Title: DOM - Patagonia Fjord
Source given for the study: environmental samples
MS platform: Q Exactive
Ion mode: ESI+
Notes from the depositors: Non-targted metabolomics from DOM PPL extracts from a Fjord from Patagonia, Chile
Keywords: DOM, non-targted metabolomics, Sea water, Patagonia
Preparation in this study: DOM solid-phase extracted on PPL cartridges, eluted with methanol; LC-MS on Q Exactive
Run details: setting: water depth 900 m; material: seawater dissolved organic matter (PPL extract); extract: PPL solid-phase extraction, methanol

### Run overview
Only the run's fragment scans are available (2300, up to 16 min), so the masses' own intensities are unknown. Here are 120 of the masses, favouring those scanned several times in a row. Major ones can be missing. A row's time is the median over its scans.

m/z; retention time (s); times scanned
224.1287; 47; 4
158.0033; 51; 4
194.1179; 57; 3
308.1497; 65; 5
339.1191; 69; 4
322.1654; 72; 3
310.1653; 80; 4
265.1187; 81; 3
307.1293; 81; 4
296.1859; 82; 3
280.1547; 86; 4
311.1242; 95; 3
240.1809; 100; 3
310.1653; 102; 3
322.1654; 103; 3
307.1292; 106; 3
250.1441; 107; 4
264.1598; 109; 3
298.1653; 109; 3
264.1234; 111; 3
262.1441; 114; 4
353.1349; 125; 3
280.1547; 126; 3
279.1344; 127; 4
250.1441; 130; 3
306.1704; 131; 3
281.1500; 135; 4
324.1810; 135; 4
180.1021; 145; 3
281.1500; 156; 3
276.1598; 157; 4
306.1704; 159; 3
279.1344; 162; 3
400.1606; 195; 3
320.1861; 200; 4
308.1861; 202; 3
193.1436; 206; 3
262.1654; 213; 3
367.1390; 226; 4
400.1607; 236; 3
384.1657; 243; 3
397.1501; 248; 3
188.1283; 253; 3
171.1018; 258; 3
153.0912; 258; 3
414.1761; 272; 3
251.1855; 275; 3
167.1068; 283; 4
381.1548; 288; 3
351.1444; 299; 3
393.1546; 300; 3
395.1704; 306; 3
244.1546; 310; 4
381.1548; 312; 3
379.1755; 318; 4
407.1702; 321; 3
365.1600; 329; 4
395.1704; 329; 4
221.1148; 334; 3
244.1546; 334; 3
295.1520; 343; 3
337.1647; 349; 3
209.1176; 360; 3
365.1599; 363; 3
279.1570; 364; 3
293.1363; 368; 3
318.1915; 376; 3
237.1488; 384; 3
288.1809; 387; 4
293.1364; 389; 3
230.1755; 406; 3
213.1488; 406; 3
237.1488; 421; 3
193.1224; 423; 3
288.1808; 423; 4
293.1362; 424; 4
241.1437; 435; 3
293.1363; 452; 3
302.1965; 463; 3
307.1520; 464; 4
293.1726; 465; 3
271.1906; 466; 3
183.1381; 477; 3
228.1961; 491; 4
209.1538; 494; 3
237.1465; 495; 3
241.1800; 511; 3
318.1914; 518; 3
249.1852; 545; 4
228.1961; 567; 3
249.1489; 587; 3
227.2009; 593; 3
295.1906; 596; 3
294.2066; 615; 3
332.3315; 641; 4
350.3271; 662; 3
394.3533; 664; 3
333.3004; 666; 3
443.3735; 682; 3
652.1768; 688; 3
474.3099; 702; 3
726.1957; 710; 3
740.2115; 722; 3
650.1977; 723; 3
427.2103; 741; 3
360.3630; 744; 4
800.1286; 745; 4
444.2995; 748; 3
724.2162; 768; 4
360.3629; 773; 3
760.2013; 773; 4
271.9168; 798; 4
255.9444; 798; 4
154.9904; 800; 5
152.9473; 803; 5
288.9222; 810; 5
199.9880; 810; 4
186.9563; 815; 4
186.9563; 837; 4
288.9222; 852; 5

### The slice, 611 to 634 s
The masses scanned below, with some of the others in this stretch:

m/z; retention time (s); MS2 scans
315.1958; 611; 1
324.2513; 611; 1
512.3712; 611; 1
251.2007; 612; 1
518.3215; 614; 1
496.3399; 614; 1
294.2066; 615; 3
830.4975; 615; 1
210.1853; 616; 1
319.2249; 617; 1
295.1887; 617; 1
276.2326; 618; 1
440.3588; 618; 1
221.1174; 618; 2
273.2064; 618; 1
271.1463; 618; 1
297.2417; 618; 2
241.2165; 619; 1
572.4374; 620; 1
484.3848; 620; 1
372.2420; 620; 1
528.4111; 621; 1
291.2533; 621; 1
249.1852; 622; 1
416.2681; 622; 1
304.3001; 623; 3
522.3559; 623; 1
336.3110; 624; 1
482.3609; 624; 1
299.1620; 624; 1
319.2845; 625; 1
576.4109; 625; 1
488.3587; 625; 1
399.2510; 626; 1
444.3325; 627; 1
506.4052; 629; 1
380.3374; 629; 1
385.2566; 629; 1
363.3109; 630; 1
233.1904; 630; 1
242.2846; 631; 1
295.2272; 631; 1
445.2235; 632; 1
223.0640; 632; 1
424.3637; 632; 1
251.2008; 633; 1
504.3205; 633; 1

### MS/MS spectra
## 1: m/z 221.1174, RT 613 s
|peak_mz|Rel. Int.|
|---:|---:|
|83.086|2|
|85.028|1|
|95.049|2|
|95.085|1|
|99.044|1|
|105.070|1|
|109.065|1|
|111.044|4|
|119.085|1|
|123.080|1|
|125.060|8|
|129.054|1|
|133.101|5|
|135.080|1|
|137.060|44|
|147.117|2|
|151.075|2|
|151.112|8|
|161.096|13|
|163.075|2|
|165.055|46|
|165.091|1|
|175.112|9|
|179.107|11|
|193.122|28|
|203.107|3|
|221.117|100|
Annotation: Ion formula C13H17O3+; adduct and structure open. (p = 1.00).
Annotated peaks: 221.117 precursor | 203.107 C13H15O2+ (H2O lost) | 193.122 C12H17O2+ (CO lost) | 179.107 C11H15O2+ (C2H2O lost) | 175.112 C12H15O+ (CH2O2 lost) | 165.055 C9H9O3+ (C4H8 lost) | 161.096 C11H13O+ (C2H4O2 lost) | 151.112 C10H15O+ (C3H2O2 lost) | 151.075 C9H11O2+ (C4H6O lost) | 137.060 C8H9O2+ (C5H8O lost) | 133.101 C10H13+ (C3H4O3 lost) | 125.060 C7H9O2+ (C6H8O lost) | 111.044 C6H7O2+ | 95.049 C6H7O+

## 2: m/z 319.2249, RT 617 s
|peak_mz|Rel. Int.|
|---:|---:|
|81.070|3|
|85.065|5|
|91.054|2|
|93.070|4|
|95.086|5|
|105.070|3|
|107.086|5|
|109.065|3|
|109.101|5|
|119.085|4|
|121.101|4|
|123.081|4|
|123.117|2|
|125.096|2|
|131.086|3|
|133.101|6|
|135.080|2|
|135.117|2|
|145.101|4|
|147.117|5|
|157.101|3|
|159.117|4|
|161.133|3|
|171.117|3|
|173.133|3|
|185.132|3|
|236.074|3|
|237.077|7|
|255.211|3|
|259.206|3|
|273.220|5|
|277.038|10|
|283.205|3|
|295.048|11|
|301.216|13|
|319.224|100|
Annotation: Tentative composition C18H32NaO3+. Another ion of the same compound would help confirm this. (p = 0.89).
Annotated peaks: 319.224 precursor | 259.206 C18H27O+ | 173.133 C13H17+ | 171.117 C13H15+ | 161.133 C12H17+ | 159.117 C12H15+ | 157.101 C12H13+ | 147.117 C11H15+ | 145.101 C11H13+ | 135.117 C10H15+ | 135.080 C9H11O+ | 133.101 C10H13+ | 131.086 C10H11+ | 125.096 C8H13O+ | 123.117 C9H15+ | 119.085 C9H11+ | 109.101 C8H13+ | 109.065 C7H9O+ | 107.086 C8H11+ | 105.070 C8H9+ | 95.086 C7H11+ | 93.070 C7H9+ | 91.054 C7H7+ | 85.065 C5H9O+ | 81.070 C6H9+

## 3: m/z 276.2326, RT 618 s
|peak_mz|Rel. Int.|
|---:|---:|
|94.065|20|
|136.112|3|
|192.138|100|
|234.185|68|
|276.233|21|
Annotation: C18H30NO+; most likely C18H29NO as [M+H]+. No structure assigned. (p = 0.99).
Annotated peaks: 276.233 precursor | 234.185 C15H24NO+ (C3H6 lost) | 192.138 C12H18NO+ (C6H12 lost) | 94.065 C6H8N+
Candidates for C18H29NO [M+H]+, with the chance of each: N-[2,6-di(propan-2-yl)phenyl]hexanamide, CCCCCC(=O)Nc1c(C(C)C)cccc1C(C)C: 0.43 | N-(4-propan-2-ylphenyl)nonanamide, CCCCCCCCC(=O)Nc1ccc(C(C)C)cc1: 0.07 | not listed: 0.50

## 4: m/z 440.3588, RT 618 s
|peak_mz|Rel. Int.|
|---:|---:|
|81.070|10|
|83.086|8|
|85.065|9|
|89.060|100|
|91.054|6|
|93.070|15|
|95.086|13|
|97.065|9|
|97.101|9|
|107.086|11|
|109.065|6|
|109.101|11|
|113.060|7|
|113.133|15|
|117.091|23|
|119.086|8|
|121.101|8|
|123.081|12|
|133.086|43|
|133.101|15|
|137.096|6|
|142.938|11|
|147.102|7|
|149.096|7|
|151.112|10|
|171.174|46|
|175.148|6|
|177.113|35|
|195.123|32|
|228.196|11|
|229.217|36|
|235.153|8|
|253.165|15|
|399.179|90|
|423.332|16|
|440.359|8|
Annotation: C22H50NO7+; most likely C22H46O7 as [M+NH4]+. No structure assigned. (p = 0.92).
Annotated peaks: 440.359 precursor | 423.332 C22H47O7+ (NH3 lost) | 253.165 C11H25O6+ | 229.217 C14H29O2+ | 228.196 C13H26NO2+ | 195.123 C8H19O5+ | 177.113 C8H17O4+ | 175.148 C13H19+ | 171.174 C11H23O+ | 151.112 C10H15O+ | 149.096 C10H13O+ | 147.102 C7H15O3+ | 137.096 C9H13O+ | 133.101 C10H13+ | 133.086 C6H13O3+ | 119.086 C9H11+ | 117.091 C6H13O2+ | 113.133 C8H17+ | 113.060 C6H9O2+ | 109.101 C8H13+ | 109.065 C7H9O+ | 107.086 C8H11+ | 97.101 C7H13+ | 97.065 C6H9O+ | 95.086 C7H11+ | 93.070 C7H9+ | 91.054 C7H7+ | 89.060 C4H9O2+ | 85.065 C5H9O+ | 83.086 C6H11+ | 81.070 C6H9+
Candidates for C22H46O7 [M+NH4]+, with the chance of each: CCCCCCCCCCOCCOCCOCCOCCOCCOCCO: 0.43 | not listed: 0.57

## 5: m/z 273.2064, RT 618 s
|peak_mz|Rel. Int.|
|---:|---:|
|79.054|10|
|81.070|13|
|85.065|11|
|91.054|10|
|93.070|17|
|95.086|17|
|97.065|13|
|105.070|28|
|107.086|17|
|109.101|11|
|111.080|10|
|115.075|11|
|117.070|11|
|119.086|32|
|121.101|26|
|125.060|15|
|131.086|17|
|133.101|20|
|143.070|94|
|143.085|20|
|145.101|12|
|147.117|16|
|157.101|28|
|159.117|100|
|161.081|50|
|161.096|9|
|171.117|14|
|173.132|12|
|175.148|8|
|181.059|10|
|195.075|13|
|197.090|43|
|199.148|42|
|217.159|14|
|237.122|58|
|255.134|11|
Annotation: Tentative composition C15H29O4+. (p = 0.60).
Annotated peaks: 175.148 C13H19+ | 173.132 C13H17+ | 171.117 C13H15+ | 161.081 C7H13O4+ | 159.117 C12H15+ | 157.101 C12H13+ | 147.117 C11H15+ | 145.101 C11H13+ | 143.085 C11H11+ | 143.070 C7H11O3+ | 133.101 C10H13+ | 131.086 C10H11+ | 125.060 C7H9O2+ | 119.086 C9H11+ | 117.070 C9H9+ | 115.075 C6H11O2+ | 111.080 C7H11O+ | 109.101 C8H13+ | 107.086 C8H11+ | 105.070 C8H9+ | 97.065 C6H9O+ | 95.086 C7H11+ | 93.070 C7H9+ | 91.054 C7H7+ | 85.065 C5H9O+ | 81.070 C6H9+ | 79.054 C6H7+

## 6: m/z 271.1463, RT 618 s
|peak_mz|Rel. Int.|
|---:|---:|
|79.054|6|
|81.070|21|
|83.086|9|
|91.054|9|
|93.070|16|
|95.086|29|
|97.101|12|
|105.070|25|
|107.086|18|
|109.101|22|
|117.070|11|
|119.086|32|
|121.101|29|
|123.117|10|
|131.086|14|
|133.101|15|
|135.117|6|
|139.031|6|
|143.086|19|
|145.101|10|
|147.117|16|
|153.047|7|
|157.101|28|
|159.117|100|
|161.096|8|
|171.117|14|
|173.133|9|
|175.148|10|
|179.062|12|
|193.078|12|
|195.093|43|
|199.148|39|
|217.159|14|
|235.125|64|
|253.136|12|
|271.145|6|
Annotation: Precursor ion composition C15H24ClO2+; no structure assigned.
Annotated peaks: 271.145 precursor | 253.136 C15H22ClO+ (H2O lost) | 235.125 C15H20Cl+ (2 H2O lost) | 217.159 C15H21O+ | 199.148 C15H19+ | 195.093 C12H16Cl+ (C3H8O2 lost) | 193.078 C12H14Cl+ | 175.148 C13H19+ (C2H5ClO2 lost) | 173.133 C13H17+ | 171.117 C13H15+ | 159.117 C12H15+ | 157.101 C12H13+ | 153.047 C9H10Cl+ | 147.117 C11H15+ | 145.101 C11H13+ | 143.086 C11H11+ | 139.031 C8H8Cl+ | 135.117 C10H15+ | 133.101 C10H13+ | 131.086 C10H11+ | 123.117 C9H15+ | 119.086 C9H11+ | 117.070 C9H9+ | 109.101 C8H13+ | 107.086 C8H11+ | 105.070 C8H9+ | 97.101 C7H13+ | 95.086 C7H11+ | 93.070 C7H9+ | 91.054 C7H7+ | 83.086 C6H11+ | 81.070 C6H9+ | 79.054 C6H7+

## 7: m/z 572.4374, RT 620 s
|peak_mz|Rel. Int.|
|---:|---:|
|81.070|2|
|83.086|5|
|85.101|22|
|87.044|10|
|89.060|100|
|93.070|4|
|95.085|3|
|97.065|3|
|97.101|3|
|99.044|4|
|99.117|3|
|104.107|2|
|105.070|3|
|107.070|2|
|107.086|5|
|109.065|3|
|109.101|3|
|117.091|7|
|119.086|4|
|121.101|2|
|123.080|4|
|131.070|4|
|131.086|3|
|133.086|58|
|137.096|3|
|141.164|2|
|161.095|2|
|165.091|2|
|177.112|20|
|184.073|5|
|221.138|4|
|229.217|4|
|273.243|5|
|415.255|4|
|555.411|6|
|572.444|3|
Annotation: Level 3: related to the [M+NH4]+ ion of Polidocanol, CCCCCCCCCCCCOCCOCCOCCOCCOCCOCCOCCOCCOCCO, with -C2H4 (-28.0313 Da). (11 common, 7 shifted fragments) Formula C28H58O10, [M+NH4]+. The link is tentative.
Annotated peaks: 555.411 C28H59O10+ (NH3 lost) | 273.243 C16H33O3+ | 229.217 C14H29O2+ | 221.138 C10H21O5+ | 177.112 C8H17O4+ | 141.164 C10H21+ | 133.086 C6H13O3+ | 131.070 C6H11O3+ | 117.091 C6H13O2+ | 107.070 C4H11O3+ | 99.117 C7H15+ | 97.101 C7H13+ | 89.060 C4H9O2+ | 87.044 C4H7O2+ | 85.101 C6H13+ | 83.086 C6H11+

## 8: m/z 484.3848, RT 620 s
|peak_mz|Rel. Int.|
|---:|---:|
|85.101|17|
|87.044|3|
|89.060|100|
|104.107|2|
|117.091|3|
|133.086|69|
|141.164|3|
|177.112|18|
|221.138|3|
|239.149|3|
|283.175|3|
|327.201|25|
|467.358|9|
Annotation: Tentatively CCCCCCCCCCOCCOCCOCCOCCOCCOCCOCCO or a related isomer (C24H50O8, [M+NH4]+). (p = 0.65).
Annotated peaks: 467.358 C24H51O8+ (NH3 lost) | 327.201 C14H31O8+ | 177.112 C8H17O4+ | 133.086 C6H13O3+ | 89.060 C4H9O2+ | 85.101 C6H13+

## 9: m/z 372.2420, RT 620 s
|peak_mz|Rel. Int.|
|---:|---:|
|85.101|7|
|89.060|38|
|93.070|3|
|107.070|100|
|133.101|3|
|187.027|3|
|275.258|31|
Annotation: [M+NH4]+ of C16H34O6S; probably 2-(2-dodecoxyethoxy)ethyl hydrogen sulfate, CCCCCCCCCCCCOCCOCCOS(=O)(=O)O or a near isomer. (p = 0.74). Class: Organic sulfuric acids and derivatives.
Annotated peaks: 275.258 C16H35O3+ (H3NO3S lost) | 107.070 C4H11O3+ | 89.060 C4H9O2+ | 85.101 C6H13+

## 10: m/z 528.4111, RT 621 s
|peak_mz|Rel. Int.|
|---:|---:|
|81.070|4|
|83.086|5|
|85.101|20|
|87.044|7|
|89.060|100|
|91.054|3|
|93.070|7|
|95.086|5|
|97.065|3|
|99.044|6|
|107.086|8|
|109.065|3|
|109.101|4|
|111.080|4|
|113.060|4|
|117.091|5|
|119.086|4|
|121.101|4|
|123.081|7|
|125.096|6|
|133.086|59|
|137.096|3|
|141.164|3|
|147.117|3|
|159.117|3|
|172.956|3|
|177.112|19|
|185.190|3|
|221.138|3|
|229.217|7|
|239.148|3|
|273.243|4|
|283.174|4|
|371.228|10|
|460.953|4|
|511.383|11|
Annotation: C26H58NO9+; most likely C26H54O9 as [M+NH4]+. No structure assigned. (p = 0.98).
Annotated peaks: 371.228 C16H35O9+ | 229.217 C14H29O2+ | 177.112 C8H17O4+ | 133.086 C6H13O3+ | 125.096 C8H13O+ | 119.086 C9H11+ | 117.091 C6H13O2+ | 109.101 C8H13+ | 107.086 C8H11+ | 99.044 C5H7O2+ | 95.086 C7H11+ | 93.070 C7H9+ | 89.060 C4H9O2+ | 87.044 C4H7O2+ | 85.101 C6H13+ | 83.086 C6H11+ | 81.070 C6H9+
Candidates for C26H54O9 [M+NH4]+, with the chance of each: CCCCCCCCCCOCCOCCOCCOCCOCCOCCOCCOCCO: 0.46 | CC(C)CCCCCCCOCCOCCOCCOCCOCCOCCOCCOCCO: 0.05 | not listed: 0.49

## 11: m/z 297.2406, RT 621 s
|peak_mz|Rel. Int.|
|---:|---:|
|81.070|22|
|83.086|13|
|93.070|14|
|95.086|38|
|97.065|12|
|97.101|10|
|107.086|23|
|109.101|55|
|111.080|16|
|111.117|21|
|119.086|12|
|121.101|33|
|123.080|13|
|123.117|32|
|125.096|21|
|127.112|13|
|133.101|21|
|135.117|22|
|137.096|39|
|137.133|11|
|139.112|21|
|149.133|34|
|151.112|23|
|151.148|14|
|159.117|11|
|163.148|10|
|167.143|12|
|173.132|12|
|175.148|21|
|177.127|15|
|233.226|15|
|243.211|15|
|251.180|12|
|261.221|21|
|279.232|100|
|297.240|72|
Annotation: Tentative composition C16H34NaO3+. Another ion of the same compound would help confirm this. (p = 0.65).
Annotated peaks: 297.240 precursor | 163.148 C12H19+ | 151.148 C11H19+ | 149.133 C11H17+ | 139.112 C9H15O+ | 137.133 C10H17+ | 135.117 C10H15+ | 127.112 C8H15O+ | 125.096 C8H13O+ | 123.117 C9H15+ | 111.117 C8H15+ | 111.080 C7H11O+ | 109.101 C8H13+ | 107.086 C8H11+ | 97.101 C7H13+ | 97.065 C6H9O+ | 95.086 C7H11+ | 93.070 C7H9+ | 83.086 C6H11+ | 81.070 C6H9+

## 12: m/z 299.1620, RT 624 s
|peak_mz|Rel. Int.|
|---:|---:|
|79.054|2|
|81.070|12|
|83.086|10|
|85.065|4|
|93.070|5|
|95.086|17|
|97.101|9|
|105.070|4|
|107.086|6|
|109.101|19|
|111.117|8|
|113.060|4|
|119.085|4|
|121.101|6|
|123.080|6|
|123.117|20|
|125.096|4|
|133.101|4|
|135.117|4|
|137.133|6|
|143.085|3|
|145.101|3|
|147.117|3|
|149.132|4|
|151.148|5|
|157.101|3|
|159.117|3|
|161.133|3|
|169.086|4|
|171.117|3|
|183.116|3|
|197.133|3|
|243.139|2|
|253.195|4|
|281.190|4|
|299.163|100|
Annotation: C17H24NaO3+; most likely C17H24O3 as [M+Na]+. No structure assigned. This scan alone may not settle the call. (p = 0.90).
Annotated peaks: 299.163 precursor | 243.139 C16H19O2+ | 197.133 C15H17+ | 183.116 C14H15+ | 171.117 C13H15+ | 169.086 C9H13O3+ | 161.133 C12H17+ | 159.117 C12H15+ | 157.101 C12H13+ | 151.148 C11H19+ | 149.132 C11H17+ | 147.117 C11H15+ | 145.101 C11H13+ | 143.085 C11H11+ | 137.133 C10H17+ | 135.117 C10H15+ | 133.101 C10H13+ | 125.096 C8H13O+ | 123.117 C9H15+ | 119.085 C9H11+ | 113.060 C6H9O2+ | 111.117 C8H15+ | 109.101 C8H13+ | 107.086 C8H11+ | 105.070 C8H9+ | 97.101 C7H13+ | 95.086 C7H11+ | 93.070 C7H9+ | 85.065 C5H9O+ | 83.086 C6H11+ | 81.070 C6H9+ | 79.054 C6H7+

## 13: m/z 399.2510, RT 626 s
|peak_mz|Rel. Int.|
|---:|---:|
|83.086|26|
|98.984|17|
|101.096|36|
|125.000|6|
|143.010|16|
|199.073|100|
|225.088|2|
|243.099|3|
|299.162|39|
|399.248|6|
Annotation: Neutral formula C18H39O7P ([M+H]+); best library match Tri(butoxyethyl)phosphate, SMILES CCCCOCCOP(=O)(OCCOCCCC)OCCOCCCC.
Annotated peaks: 399.248 precursor | 299.162 C12H28O6P+ from *OP(=O)(OCCOCCCC)OCCOCCCC | 243.099 C8H20O6P+ | 225.088 C8H18O5P+ | 199.073 C6H16O5P+ | 143.010 C2H8O5P+ | 125.000 C2H6O4P+ | 101.096 C6H13O+ from *CCOCCCC | 98.984 H4O4P+ | 83.086 C6H11+

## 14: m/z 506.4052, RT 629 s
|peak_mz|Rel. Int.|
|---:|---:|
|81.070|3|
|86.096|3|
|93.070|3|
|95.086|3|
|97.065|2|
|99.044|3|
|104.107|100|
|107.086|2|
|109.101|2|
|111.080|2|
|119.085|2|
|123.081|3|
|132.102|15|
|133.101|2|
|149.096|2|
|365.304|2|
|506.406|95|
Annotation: Fragments with one fitting formula: 132.102 C6H14NO2+, 104.107 C5H14NO+. Often a marker: 104.107 (choline); isomers are possible. Formula candidates: C27H56NO7+ 0.82. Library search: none.

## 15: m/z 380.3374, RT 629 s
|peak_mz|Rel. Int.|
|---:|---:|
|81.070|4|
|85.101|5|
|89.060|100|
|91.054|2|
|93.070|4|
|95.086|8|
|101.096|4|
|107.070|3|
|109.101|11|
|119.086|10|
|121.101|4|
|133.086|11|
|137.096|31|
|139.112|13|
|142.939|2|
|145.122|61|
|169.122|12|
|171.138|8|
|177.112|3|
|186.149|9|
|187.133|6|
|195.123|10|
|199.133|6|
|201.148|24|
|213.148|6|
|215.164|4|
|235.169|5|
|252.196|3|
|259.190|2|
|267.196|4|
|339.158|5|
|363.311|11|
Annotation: [M+NH4]+ of C20H42O5; probably 3,6,9,12-Tetraoxatetracosan-1-ol, CCCCCCCCCCCCOCCOCCOCCOCCO or a near isomer. (p = 0.80).
Annotated peaks: 363.311 C20H43O5+ (NH3 lost) | 201.148 C11H21O3+ | 199.133 C11H19O3+ | 195.123 C8H19O5+ | 187.133 C10H19O3+ | 186.149 C10H20NO2+ | 171.138 C10H19O2+ | 169.122 C10H17O2+ | 145.122 C8H17O2+ | 139.112 C9H15O+ | 137.096 C9H13O+ | 119.086 C9H11+ | 109.101 C8H13+ | 95.086 C7H11+ | 85.101 C6H13+ | 81.070 C6H9+
Candidates for C20H42O5 [M+NH4]+, with the chance of each: 3,6,9,12-Tetraoxatetracosan-1-ol, CCCCCCCCCCCCOCCOCCOCCOCCO: 0.39 | not listed: 0.61

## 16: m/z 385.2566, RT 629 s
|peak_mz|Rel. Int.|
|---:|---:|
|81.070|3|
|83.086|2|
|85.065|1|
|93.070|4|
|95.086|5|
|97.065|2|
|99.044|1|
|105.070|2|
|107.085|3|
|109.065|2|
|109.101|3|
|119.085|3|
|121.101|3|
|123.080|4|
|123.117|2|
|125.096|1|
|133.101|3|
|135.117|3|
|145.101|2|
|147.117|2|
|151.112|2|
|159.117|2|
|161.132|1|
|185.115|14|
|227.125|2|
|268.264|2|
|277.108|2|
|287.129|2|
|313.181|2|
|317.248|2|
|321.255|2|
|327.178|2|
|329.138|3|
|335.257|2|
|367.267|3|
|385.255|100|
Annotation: Tentative composition C19H38NaO6+. Another ion of the same compound would help confirm this. (p = 0.73).
Annotated peaks: 385.255 precursor | 327.178 C15H28NaO6+ (C4H10 lost) | 227.125 C10H20NaO4+ | 185.115 C8H18NaO3+ | 161.132 C12H17+ | 159.117 C12H15+ | 151.112 C10H15O+ | 147.117 C11H15+ | 145.101 C11H13+ | 135.117 C10H15+ | 133.101 C10H13+ | 125.096 C8H13O+ | 123.117 C9H15+ | 119.085 C9H11+ | 109.101 C8H13+ | 109.065 C7H9O+ | 107.085 C8H11+ | 105.070 C8H9+ | 99.044 C5H7O2+ | 97.065 C6H9O+ | 95.086 C7H11+ | 93.070 C7H9+ | 85.065 C5H9O+ | 83.086 C6H11+ | 81.070 C6H9+

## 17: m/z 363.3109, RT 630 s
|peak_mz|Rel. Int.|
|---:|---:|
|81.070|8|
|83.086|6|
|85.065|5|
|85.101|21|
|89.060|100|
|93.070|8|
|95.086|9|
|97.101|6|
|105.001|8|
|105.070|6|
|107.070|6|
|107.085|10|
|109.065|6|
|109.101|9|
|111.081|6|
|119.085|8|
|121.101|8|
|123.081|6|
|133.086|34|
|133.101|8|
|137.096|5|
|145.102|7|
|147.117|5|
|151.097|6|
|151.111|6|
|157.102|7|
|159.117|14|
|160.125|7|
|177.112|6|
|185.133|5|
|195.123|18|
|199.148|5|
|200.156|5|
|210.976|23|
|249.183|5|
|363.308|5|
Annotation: Elutes with scan 15, and the two masses fit one molecule, C20H42O5, as [M+NH4]+ there and [M+H]+ here. Tentatively 3,6,9,12-Tetraoxatetracosan-1-ol, CCCCCCCCCCCCOCCOCCOCCOCCO or a related isomer (C20H42O5, [M+H]+). (p = 0.55).
Annotated peaks: 363.308 precursor | 195.123 C8H19O5+ | 159.117 C12H15+ | 151.111 C10H15O+ | 151.097 C6H15O4+ | 147.117 C11H15+ | 145.102 C11H13+ | 137.096 C9H13O+ | 133.101 C10H13+ | 119.085 C9H11+ | 111.081 C7H11O+ | 109.101 C8H13+ | 109.065 C7H9O+ | 107.085 C8H11+ | 107.070 C4H11O3+ | 105.070 C8H9+ | 97.101 C7H13+ | 95.086 C7H11+ | 93.070 C7H9+ | 85.101 C6H13+ | 85.065 C5H9O+ | 83.086 C6H11+ | 81.070 C6H9+
Candidates for C20H42O5 [M+H]+, with the chance of each: 3,6,9,12-Tetraoxatetracosan-1-ol, CCCCCCCCCCCCOCCOCCOCCOCCO: 0.29 | 2-[2-[2-[2-(3-methylundecoxy)ethoxy]ethoxy]ethoxy]ethanol, CCCCCCCCC(C)CCOCCOCCOCCOCCO: 0.03 | not listed: 0.68

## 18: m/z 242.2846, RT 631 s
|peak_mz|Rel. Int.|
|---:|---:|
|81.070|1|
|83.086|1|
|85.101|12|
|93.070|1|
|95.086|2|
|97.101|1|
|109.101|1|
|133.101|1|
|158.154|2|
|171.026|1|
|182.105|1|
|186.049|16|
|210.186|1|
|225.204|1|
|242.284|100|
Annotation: Tentative composition C16H36N+.

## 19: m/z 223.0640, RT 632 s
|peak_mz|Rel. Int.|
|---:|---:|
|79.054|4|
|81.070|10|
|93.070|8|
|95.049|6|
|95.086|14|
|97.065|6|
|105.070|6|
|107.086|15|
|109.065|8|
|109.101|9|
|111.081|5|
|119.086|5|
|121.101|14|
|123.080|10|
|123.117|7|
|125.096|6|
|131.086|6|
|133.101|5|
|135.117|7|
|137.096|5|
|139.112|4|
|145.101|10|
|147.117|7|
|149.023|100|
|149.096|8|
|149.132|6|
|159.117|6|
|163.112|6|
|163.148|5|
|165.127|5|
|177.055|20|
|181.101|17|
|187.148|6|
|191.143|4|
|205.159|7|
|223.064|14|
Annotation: Fragments with one fitting formula: 145.101 C11H13+, 131.086 C10H11+, 125.096 C8H13O+, 119.086 C9H11+, 109.065 C7H9O+, 107.086 C8H11+, 105.070 C8H9+, 97.065 C6H9O+, 95.086 C7H11+, 95.049 C6H7O+, 93.070 C7H9+, 81.070 C6H9+. Formula: undetermined. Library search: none.

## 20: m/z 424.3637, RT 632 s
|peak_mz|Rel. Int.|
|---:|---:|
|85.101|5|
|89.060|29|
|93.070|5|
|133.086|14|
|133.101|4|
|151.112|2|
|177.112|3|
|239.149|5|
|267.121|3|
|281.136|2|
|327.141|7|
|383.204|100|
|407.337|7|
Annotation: Ion formula C22H50NO6+; adduct and structure open. Much of the strong signal is not assigned to this ion.

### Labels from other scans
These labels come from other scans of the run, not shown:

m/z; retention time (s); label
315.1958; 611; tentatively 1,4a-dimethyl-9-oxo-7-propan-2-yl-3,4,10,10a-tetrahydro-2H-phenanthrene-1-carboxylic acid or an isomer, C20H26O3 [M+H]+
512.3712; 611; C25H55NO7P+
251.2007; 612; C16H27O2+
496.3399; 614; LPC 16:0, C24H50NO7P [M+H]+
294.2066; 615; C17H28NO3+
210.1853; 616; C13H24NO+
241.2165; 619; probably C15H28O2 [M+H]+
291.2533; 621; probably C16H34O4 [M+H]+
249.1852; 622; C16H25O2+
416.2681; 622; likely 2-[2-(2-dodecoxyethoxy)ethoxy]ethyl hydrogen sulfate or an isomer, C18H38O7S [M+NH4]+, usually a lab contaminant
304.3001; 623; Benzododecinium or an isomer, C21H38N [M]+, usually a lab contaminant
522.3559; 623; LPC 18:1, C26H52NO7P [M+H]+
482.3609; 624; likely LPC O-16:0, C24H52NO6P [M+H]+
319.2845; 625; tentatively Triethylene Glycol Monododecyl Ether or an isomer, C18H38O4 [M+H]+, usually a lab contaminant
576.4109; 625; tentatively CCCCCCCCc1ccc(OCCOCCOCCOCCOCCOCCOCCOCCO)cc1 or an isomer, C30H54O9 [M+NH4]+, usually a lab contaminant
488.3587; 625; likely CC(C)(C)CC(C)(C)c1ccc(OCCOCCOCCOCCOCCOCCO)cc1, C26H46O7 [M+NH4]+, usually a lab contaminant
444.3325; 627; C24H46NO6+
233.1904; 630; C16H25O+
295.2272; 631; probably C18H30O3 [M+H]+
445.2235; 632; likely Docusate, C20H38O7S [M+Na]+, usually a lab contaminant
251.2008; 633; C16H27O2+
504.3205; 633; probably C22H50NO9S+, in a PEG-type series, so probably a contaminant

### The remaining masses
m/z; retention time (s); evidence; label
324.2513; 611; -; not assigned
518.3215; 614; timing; probably [M+Na]+ of the molecule that gives 496.3399 (LPC 16:0)
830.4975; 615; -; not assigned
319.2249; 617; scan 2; tentatively C18H32NaO3+
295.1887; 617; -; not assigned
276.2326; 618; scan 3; probably C18H29NO [M+H]+
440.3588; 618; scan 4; probably C22H46O7 [M+NH4]+
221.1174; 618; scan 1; C13H17O3+
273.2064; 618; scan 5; tentatively C15H29O4+
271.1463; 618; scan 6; C15H24ClO2+
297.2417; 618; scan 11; tentatively C16H34NaO3+
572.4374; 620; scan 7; probably C28H58O10 [M+NH4]+
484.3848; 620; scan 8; tentatively CCCCCCCCCCOCCOCCOCCOCCOCCOCCOCCO or an isomer, C24H50O8 [M+NH4]+, usually a lab contaminant
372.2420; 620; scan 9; likely 2-(2-dodecoxyethoxy)ethyl hydrogen sulfate or an isomer, C16H34O6S [M+NH4]+, usually a lab contaminant
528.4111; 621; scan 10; probably C26H54O9 [M+NH4]+
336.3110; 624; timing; probably [M+NH4]+ of the molecule that gives 319.2845 (tentatively Triethylene Glycol Monododecyl Ether or an isomer), usually a lab contaminant
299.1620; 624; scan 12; probably C17H24O3 [M+Na]+
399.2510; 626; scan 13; putatively Tri(butoxyethyl)phosphate, C18H39O7P [M+H]+, usually a lab contaminant
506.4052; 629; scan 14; not assigned
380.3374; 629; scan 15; likely 3,6,9,12-Tetraoxatetracosan-1-ol or an isomer, C20H42O5 [M+NH4]+, usually a lab contaminant
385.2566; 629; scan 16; tentatively C19H38NaO6+
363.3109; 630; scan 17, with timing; probably [M+H]+ of the molecule that gives 380.3374 (likely 3,6,9,12-Tetraoxatetracosan-1-ol or an isomer), usually a lab contaminant
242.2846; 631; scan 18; tentatively C16H36N+
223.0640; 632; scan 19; not assigned
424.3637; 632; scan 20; probably C22H50NO6+ (the spectrum may be mixed), in a PEG-type series, so probably a contaminant

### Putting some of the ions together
- At 614 s, 2 masses probably come from one molecule, LPC 16:0 (C24H50NO7P): 496.3399 [M+H]+ and 518.3215 [M+Na]+.
- At 625 s, 2 masses probably come from one molecule, tentatively Triethylene Glycol Monododecyl Ether or an isomer (C18H38O4), usually a lab contaminant: 319.2845 [M+H]+ and 336.3110 [M+NH4]+.
- At 629 s, 2 masses probably come from one molecule, likely 3,6,9,12-Tetraoxatetracosan-1-ol or an isomer (C20H42O5), usually a lab contaminant: 380.3374 [M+NH4]+ and 363.3109 [M+H]+.